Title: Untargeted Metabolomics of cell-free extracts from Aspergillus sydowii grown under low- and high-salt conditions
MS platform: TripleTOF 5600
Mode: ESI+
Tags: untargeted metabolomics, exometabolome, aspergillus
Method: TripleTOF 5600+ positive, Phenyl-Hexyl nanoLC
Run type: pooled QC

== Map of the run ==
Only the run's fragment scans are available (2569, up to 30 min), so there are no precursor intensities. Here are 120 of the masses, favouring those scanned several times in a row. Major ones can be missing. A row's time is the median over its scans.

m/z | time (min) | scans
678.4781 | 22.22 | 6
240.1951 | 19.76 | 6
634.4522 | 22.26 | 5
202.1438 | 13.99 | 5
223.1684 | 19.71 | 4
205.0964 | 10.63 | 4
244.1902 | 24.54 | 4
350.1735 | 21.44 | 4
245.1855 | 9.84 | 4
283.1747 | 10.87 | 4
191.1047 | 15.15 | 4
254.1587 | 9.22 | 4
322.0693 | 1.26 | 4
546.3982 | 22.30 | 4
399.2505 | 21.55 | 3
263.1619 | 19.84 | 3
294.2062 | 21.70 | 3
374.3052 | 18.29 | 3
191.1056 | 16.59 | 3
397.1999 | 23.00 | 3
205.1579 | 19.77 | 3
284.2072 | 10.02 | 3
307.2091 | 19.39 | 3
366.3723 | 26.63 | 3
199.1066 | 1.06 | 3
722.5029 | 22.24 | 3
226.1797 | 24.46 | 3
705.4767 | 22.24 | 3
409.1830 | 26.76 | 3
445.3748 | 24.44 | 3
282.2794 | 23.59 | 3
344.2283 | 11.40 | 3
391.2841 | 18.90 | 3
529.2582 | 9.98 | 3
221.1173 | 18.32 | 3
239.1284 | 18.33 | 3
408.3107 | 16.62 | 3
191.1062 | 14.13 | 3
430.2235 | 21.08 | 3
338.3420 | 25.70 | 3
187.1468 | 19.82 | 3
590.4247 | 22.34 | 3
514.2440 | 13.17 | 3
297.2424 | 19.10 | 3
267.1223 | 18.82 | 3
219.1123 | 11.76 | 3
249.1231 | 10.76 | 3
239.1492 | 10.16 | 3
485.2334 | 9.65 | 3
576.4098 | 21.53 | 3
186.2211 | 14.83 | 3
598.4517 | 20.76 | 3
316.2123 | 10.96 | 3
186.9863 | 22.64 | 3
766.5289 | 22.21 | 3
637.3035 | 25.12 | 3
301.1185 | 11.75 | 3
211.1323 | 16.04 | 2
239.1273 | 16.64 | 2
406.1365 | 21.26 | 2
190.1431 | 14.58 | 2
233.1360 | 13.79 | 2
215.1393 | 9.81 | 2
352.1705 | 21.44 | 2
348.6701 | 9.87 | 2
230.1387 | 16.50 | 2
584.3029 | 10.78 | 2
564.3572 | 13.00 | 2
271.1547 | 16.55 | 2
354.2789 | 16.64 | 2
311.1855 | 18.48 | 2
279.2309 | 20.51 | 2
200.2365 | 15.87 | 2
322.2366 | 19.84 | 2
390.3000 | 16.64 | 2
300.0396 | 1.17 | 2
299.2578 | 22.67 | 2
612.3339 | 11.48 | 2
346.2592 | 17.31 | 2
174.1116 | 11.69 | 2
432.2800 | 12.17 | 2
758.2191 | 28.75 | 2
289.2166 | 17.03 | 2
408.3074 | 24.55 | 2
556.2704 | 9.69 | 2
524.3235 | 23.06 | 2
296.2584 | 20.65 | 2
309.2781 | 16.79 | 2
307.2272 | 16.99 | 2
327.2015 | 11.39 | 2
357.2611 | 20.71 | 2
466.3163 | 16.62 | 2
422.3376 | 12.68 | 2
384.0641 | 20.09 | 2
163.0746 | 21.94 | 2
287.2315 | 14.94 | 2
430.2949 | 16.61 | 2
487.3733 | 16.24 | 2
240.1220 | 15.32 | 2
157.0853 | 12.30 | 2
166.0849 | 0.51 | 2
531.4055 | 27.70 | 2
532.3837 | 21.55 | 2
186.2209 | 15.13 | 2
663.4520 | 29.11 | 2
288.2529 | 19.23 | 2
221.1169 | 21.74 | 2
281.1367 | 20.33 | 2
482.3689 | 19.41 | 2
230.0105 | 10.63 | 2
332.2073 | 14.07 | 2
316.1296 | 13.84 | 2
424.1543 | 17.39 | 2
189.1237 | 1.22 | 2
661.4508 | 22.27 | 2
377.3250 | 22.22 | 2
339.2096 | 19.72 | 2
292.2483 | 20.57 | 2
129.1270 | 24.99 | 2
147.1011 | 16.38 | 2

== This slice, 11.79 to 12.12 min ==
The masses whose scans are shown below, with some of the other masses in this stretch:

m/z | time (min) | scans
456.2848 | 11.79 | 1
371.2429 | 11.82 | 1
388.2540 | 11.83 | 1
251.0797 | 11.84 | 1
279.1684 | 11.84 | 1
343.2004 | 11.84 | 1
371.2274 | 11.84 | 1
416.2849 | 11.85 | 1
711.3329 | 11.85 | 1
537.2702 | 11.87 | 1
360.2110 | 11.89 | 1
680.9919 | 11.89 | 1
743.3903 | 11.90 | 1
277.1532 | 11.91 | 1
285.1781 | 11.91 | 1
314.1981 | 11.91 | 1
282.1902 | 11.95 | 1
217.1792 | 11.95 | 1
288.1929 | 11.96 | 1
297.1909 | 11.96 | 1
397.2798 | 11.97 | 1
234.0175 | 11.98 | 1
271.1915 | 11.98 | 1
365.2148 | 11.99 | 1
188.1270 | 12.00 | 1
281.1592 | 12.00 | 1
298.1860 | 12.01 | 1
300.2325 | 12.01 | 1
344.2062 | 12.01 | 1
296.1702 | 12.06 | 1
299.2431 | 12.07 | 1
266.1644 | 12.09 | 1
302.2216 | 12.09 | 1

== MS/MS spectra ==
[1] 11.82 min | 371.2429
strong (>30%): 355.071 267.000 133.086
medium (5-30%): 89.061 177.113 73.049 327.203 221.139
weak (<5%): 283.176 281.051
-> Likely siloxane background ion.

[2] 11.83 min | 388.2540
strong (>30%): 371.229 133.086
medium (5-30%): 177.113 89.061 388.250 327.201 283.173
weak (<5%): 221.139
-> Best structure, with high confidence: Octaethylene glycol, OCCOCCOCCOCCOCCOCCOCCOCCO (C16H34O9, [M+NH4]+). Likely class: Organooxygen compounds.
Peak formulas, by exact mass: m/z 371.229 C16H35O9+ loss of NH3; m/z 327.201 C14H31O8+ (*OCCOCCOCCOCCOCCOCCOCCO); m/z 283.173 C12H27O7+ (*OCCOCCOCCOCCOCCOCCO); m/z 177.113 C8H17O4+ (*CCOCCOCCOCCO); m/z 133.086 C6H13O3+ (*CCOCCOCCO); m/z 89.061 C4H9O2+ (*CCOCCO)
Structure candidates for C16H34O9 [M+NH4]+, most likely first: Octaethylene glycol, OCCOCCOCCOCCOCCOCCOCCOCCO (0.91); not listed (0.09)

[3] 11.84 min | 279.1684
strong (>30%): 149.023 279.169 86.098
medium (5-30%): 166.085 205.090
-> C15H23N2O3+; most likely C15H22N2O3 as [M+H]+. No structure assigned. Likely class: Carboxylic acids and derivatives.
Peak formulas, by exact mass: m/z 279.169 C15H23N2O3+ (precursor); m/z 166.085 C9H12NO2+; m/z 149.023 C8H5O3+; m/z 86.098 C5H12N+
Structure candidates for C15H22N2O3 [M+H]+, most likely first: H-Ile-Phe, CCC(C)C(N)C(=O)NC(Cc1ccccc1)C(=O)O (0.17); H-Leu-Phe-OH, CC(C)CC(N)C(=O)NC(Cc1ccccc1)C(=O)O (0.06); not listed (0.77)

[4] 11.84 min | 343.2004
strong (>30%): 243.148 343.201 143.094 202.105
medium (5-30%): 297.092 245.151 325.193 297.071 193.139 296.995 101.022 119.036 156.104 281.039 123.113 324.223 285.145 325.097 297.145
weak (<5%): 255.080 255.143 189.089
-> Mass differences fit H2O to 325.193. Fragments with one fitting formula: 156.104 C8H14NO2+. No formula scored well. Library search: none.

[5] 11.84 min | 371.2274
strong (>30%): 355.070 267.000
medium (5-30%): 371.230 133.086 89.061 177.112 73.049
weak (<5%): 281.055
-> Comes out with scan 2, and the two masses fit one molecule, C16H34O9, as [M+NH4]+ there and [M+H]+ here. Without that clue: Likely siloxane background ion.

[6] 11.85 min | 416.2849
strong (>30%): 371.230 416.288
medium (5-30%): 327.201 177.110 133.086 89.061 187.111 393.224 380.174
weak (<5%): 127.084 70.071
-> Mass differences fit C2H7N to 371.230. Fragments with one fitting formula: 89.061 C4H9O2+. No formula scored well. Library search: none.

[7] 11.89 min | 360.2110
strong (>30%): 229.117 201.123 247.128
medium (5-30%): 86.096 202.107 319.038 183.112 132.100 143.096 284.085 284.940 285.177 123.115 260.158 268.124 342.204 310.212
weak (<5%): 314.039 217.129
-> C16H30N3O6+; most likely C16H29N3O6 as [M+H]+. No structure assigned. A better scan would help confirm this.
Peak formulas, by exact mass: m/z 342.204 C16H28N3O5+ loss of H2O; m/z 247.128 C10H19N2O5+; m/z 229.117 C10H17N2O4+; m/z 202.107 C9H16NO4+; m/z 201.123 C9H17N2O3+; m/z 183.112 C9H15N2O2+; m/z 86.096 C5H12N+

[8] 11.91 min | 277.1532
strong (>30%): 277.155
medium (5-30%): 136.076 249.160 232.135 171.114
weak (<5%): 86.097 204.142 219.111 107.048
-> Tentative: Cyclo(Tyr-Leu) (C15H20N2O3, [M+H]+), CC(C)CC1NC(=O)C(Cc2ccc(O)cc2)NC1=O, or a close isomer.
Peak formulas, by exact mass: m/z 277.155 C15H21N2O3+ (precursor); m/z 249.160 C14H21N2O2+ loss of CO; m/z 232.135 C14H18NO2+ loss of CH3NO; m/z 171.114 C8H15N2O2+; m/z 136.076 C8H10NO+; m/z 107.048 C7H7O+; m/z 86.097 C5H12N+

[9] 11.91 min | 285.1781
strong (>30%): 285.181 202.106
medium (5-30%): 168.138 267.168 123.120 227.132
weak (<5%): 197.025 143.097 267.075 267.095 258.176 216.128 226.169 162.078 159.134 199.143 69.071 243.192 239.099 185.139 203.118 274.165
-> Mass differences fit H2O to 267.168. Fragments with one fitting formula: 69.071 C5H9+. No formula scored well. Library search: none.

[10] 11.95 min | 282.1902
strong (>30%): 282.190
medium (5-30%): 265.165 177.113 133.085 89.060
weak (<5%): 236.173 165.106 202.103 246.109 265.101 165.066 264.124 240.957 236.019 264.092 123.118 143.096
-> [M+NH4]+ of C12H24O6, probably 18-Crown-6, C1COCCOCCOCCOCCOCCO1. A better scan would help confirm this.
Peak formulas, by exact mass: m/z 282.190 C12H28NO6+ (precursor); m/z 265.165 C12H25O6+ loss of NH3; m/z 177.113 C8H17O4+; m/z 133.085 C6H13O3+; m/z 123.118 C9H15+; m/z 89.060 C4H9O2+
Structure candidates for C12H24O6 [M+NH4]+, most likely first: 18-Crown-6, C1COCCOCCOCCOCCOCCO1 (0.74); not listed (0.26)

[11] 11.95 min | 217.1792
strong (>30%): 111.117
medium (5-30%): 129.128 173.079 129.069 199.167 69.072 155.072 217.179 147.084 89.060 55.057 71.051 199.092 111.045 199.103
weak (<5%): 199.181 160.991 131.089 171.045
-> C12H25O3+; most likely C12H24O3 as [M+H]+. No structure assigned.
Peak formulas, by exact mass: m/z 217.179 C12H25O3+ (precursor); m/z 129.128 C8H17O+ loss of C4H8O2; m/z 111.117 C8H15+
Structure candidates for C12H24O3 [M+H]+, most likely first: CC(C)C(=O)OCC(C)(C)C(O)C(C)C (0.20); 3-hydroxy-2,4,4-trimethylpentyl 2-methylpropanoate, CC(C)C(=O)OCC(C)C(O)C(C)(C)C (0.03); Propanoic acid, 2-methyl-, 2-ethyl-3-hydroxyhexyl ester, CCCC(O)C(CC)COC(=O)C(C)C (0.03); not listed (0.74)

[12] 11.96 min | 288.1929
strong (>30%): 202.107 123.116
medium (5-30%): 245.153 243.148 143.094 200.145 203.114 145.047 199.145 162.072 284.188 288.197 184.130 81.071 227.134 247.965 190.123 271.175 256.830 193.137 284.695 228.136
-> Fragments with one fitting formula: 81.071 C6H9+. No formula scored well. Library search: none.

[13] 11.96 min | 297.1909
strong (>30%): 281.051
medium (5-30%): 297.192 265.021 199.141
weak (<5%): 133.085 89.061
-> Composition C13H29O7+; not identified further. A better scan would help confirm this. Some main peaks are unassigned, so the spectrum may be mixed.

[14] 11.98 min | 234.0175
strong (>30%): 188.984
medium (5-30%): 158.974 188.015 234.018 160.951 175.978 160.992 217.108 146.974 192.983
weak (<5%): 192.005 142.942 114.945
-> Likely inorganic or metal-containing ion. A better scan would help confirm this.

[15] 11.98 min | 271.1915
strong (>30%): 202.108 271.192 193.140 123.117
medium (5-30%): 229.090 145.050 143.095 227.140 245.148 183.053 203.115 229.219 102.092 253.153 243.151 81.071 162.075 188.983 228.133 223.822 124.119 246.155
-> Fragments with one fitting formula: 123.117 C9H15+, 81.071 C6H9+. No formula scored well. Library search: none.

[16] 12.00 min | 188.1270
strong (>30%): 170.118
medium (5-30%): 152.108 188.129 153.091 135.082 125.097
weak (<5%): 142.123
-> C9H18NO3+; most likely C9H17NO3 as [M+H]+. No structure assigned.
Peak formulas, by exact mass: m/z 188.129 C9H18NO3+ (precursor); m/z 170.118 C9H16NO2+ loss of H2O; m/z 153.091 C9H13O2+ loss of H2O + NH3; m/z 152.108 C9H14NO+ loss of 2 H2O; m/z 142.123 C8H16NO+ loss of CH2O2; m/z 135.082 C9H11O+ loss of 2 H2O + NH3; m/z 125.097 C8H13O+ loss of CH5NO2
Structure candidates for C9H17NO3 [M+H]+, most likely first: 8-amino-7-oxononanoic acid, CC(N)C(=O)CCCCCC(=O)O (0.28); not listed (0.72)

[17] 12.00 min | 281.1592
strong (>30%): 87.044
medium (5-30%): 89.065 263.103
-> Composition C12H25O7+; not identified further. This ion alone may not settle the call.
Peak formulas, by exact mass: m/z 87.044 C4H7O2+

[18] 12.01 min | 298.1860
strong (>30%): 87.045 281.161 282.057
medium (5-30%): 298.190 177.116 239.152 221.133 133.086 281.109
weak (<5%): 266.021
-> C12H28NO7+; most likely C12H24O7 as [M+NH4]+. No structure assigned.
Peak formulas, by exact mass: m/z 298.190 C12H28NO7+ (precursor); m/z 281.161 C12H25O7+ loss of NH3; m/z 239.152 C10H23O6+ loss of C2H5NO; m/z 133.086 C6H13O3+; m/z 87.045 C4H7O2+
Structure candidates for C12H24O7 [M+NH4]+, most likely first: CC(=O)OCCOCCOCCOCCOCCO (in silico) (0.14); O=CCOCCOCCOCCOCCOCCO (0.10); not listed (0.76)

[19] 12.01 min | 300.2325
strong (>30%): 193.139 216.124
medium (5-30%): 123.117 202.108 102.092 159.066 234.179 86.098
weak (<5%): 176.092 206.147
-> Fragments with one fitting formula: 123.117 C9H15+, 86.098 C5H12N+. No formula scored well. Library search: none.

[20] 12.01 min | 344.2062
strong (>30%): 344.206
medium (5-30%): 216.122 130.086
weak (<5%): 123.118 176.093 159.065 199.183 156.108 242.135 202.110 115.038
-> Tentative formulas, best first: C17H30NO6+, score 0.74. Under C17H30NO6+: peaks explained: 216.122 C10H18NO4+, 202.110 C9H16NO4+, 176.093 C7H14NO4+, 159.065 C7H11O4+, 123.118 C9H15+, 115.038 C5H7O3+. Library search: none.

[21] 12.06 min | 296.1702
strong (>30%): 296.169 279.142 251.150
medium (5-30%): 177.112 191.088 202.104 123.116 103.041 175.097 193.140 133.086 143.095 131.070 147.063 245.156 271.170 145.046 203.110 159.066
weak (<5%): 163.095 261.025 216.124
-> Mass differences fit CH3NO to 251.150. Tentative formulas, best first: C12H26NO7+, score 0.66. Top candidate: [M+NH4]+ of C12H22O7. Under C12H26NO7+: fragment formulas: 279.142 C12H23O7+, 251.150 C11H23O6+, 216.124 C10H18NO4+, 177.112 C8H17O4+, 175.097 C8H15O4+, 159.066 C7H11O4+, 133.086 C6H13O3+, 131.070 C6H11O3+, 123.116 C9H15+, 103.041 C4H7O3+. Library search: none.

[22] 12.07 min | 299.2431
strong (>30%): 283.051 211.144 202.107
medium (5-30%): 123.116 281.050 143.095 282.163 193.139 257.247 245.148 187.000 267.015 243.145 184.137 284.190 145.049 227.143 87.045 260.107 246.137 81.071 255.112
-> Fragments with one fitting formula: 87.045 C4H7O2+, 81.071 C6H9+. No formula scored well. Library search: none.

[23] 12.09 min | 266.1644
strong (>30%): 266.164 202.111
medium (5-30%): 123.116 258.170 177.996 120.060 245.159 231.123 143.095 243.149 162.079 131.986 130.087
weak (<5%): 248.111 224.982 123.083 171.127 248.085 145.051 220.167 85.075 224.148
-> Fragments with one fitting formula: 85.075 C4H9N2+. No formula scored well. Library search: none.

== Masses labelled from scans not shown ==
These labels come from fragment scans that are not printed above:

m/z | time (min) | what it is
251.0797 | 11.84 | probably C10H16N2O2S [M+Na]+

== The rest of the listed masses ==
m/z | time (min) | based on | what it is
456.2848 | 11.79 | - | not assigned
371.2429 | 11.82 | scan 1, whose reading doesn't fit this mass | not assigned
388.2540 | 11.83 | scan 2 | Octaethylene glycol, C16H34O9 [M+NH4]+, usually a lab contaminant
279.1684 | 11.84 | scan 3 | probably C15H22N2O3 [M+H]+
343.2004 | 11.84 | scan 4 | not assigned
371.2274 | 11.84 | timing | probably [M+H]+ of the molecule that gives 388.2540 (Octaethylene glycol), usually a lab contaminant
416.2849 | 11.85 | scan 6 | not assigned
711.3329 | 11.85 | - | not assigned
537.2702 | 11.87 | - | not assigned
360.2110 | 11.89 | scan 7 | probably C16H29N3O6 [M+H]+
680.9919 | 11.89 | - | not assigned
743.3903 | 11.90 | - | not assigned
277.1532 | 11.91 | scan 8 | tentatively Cyclo(Tyr-Leu) or an isomer, C15H20N2O3 [M+H]+
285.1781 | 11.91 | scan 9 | not assigned
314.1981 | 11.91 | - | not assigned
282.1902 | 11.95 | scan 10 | likely 18-Crown-6, C12H24O6 [M+NH4]+, usually a lab contaminant
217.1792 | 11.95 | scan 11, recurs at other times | probably C12H24O3 [M+H]+ (perhaps background, or a peak's tail)
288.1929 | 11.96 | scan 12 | not assigned
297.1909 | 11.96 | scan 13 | probably C13H29O7+ (the spectrum may be mixed)
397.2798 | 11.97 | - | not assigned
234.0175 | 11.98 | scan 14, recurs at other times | probably an inorganic or metal-containing ion (perhaps background, or a peak's tail)
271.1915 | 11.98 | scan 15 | not assigned
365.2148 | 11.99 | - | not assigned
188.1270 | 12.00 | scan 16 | probably C9H17NO3 [M+H]+
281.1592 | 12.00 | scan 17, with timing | probably [M+H]+ of the molecule that gives 298.1860 (C12H24O7), in a PEG-type series, so probably a contaminant
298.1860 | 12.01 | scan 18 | probably C12H24O7 [M+NH4]+, in a PEG-type series, so probably a contaminant
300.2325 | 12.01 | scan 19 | not assigned
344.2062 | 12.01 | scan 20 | not assigned
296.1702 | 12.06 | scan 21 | not assigned
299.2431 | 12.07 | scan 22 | not assigned
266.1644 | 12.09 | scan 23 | not assigned
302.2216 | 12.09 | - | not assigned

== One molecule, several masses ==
- At 11.83 min, 2 masses probably come from one molecule, Octaethylene glycol (C16H34O9), usually a lab contaminant: 388.2540 [M+NH4]+ and 371.2274 [M+H]+.
- At 12.01 min, 2 masses probably come from one molecule, C12H24O7, in a PEG-type series, so probably a contaminant: 298.1860 [M+NH4]+ and 281.1592 [M+H]+.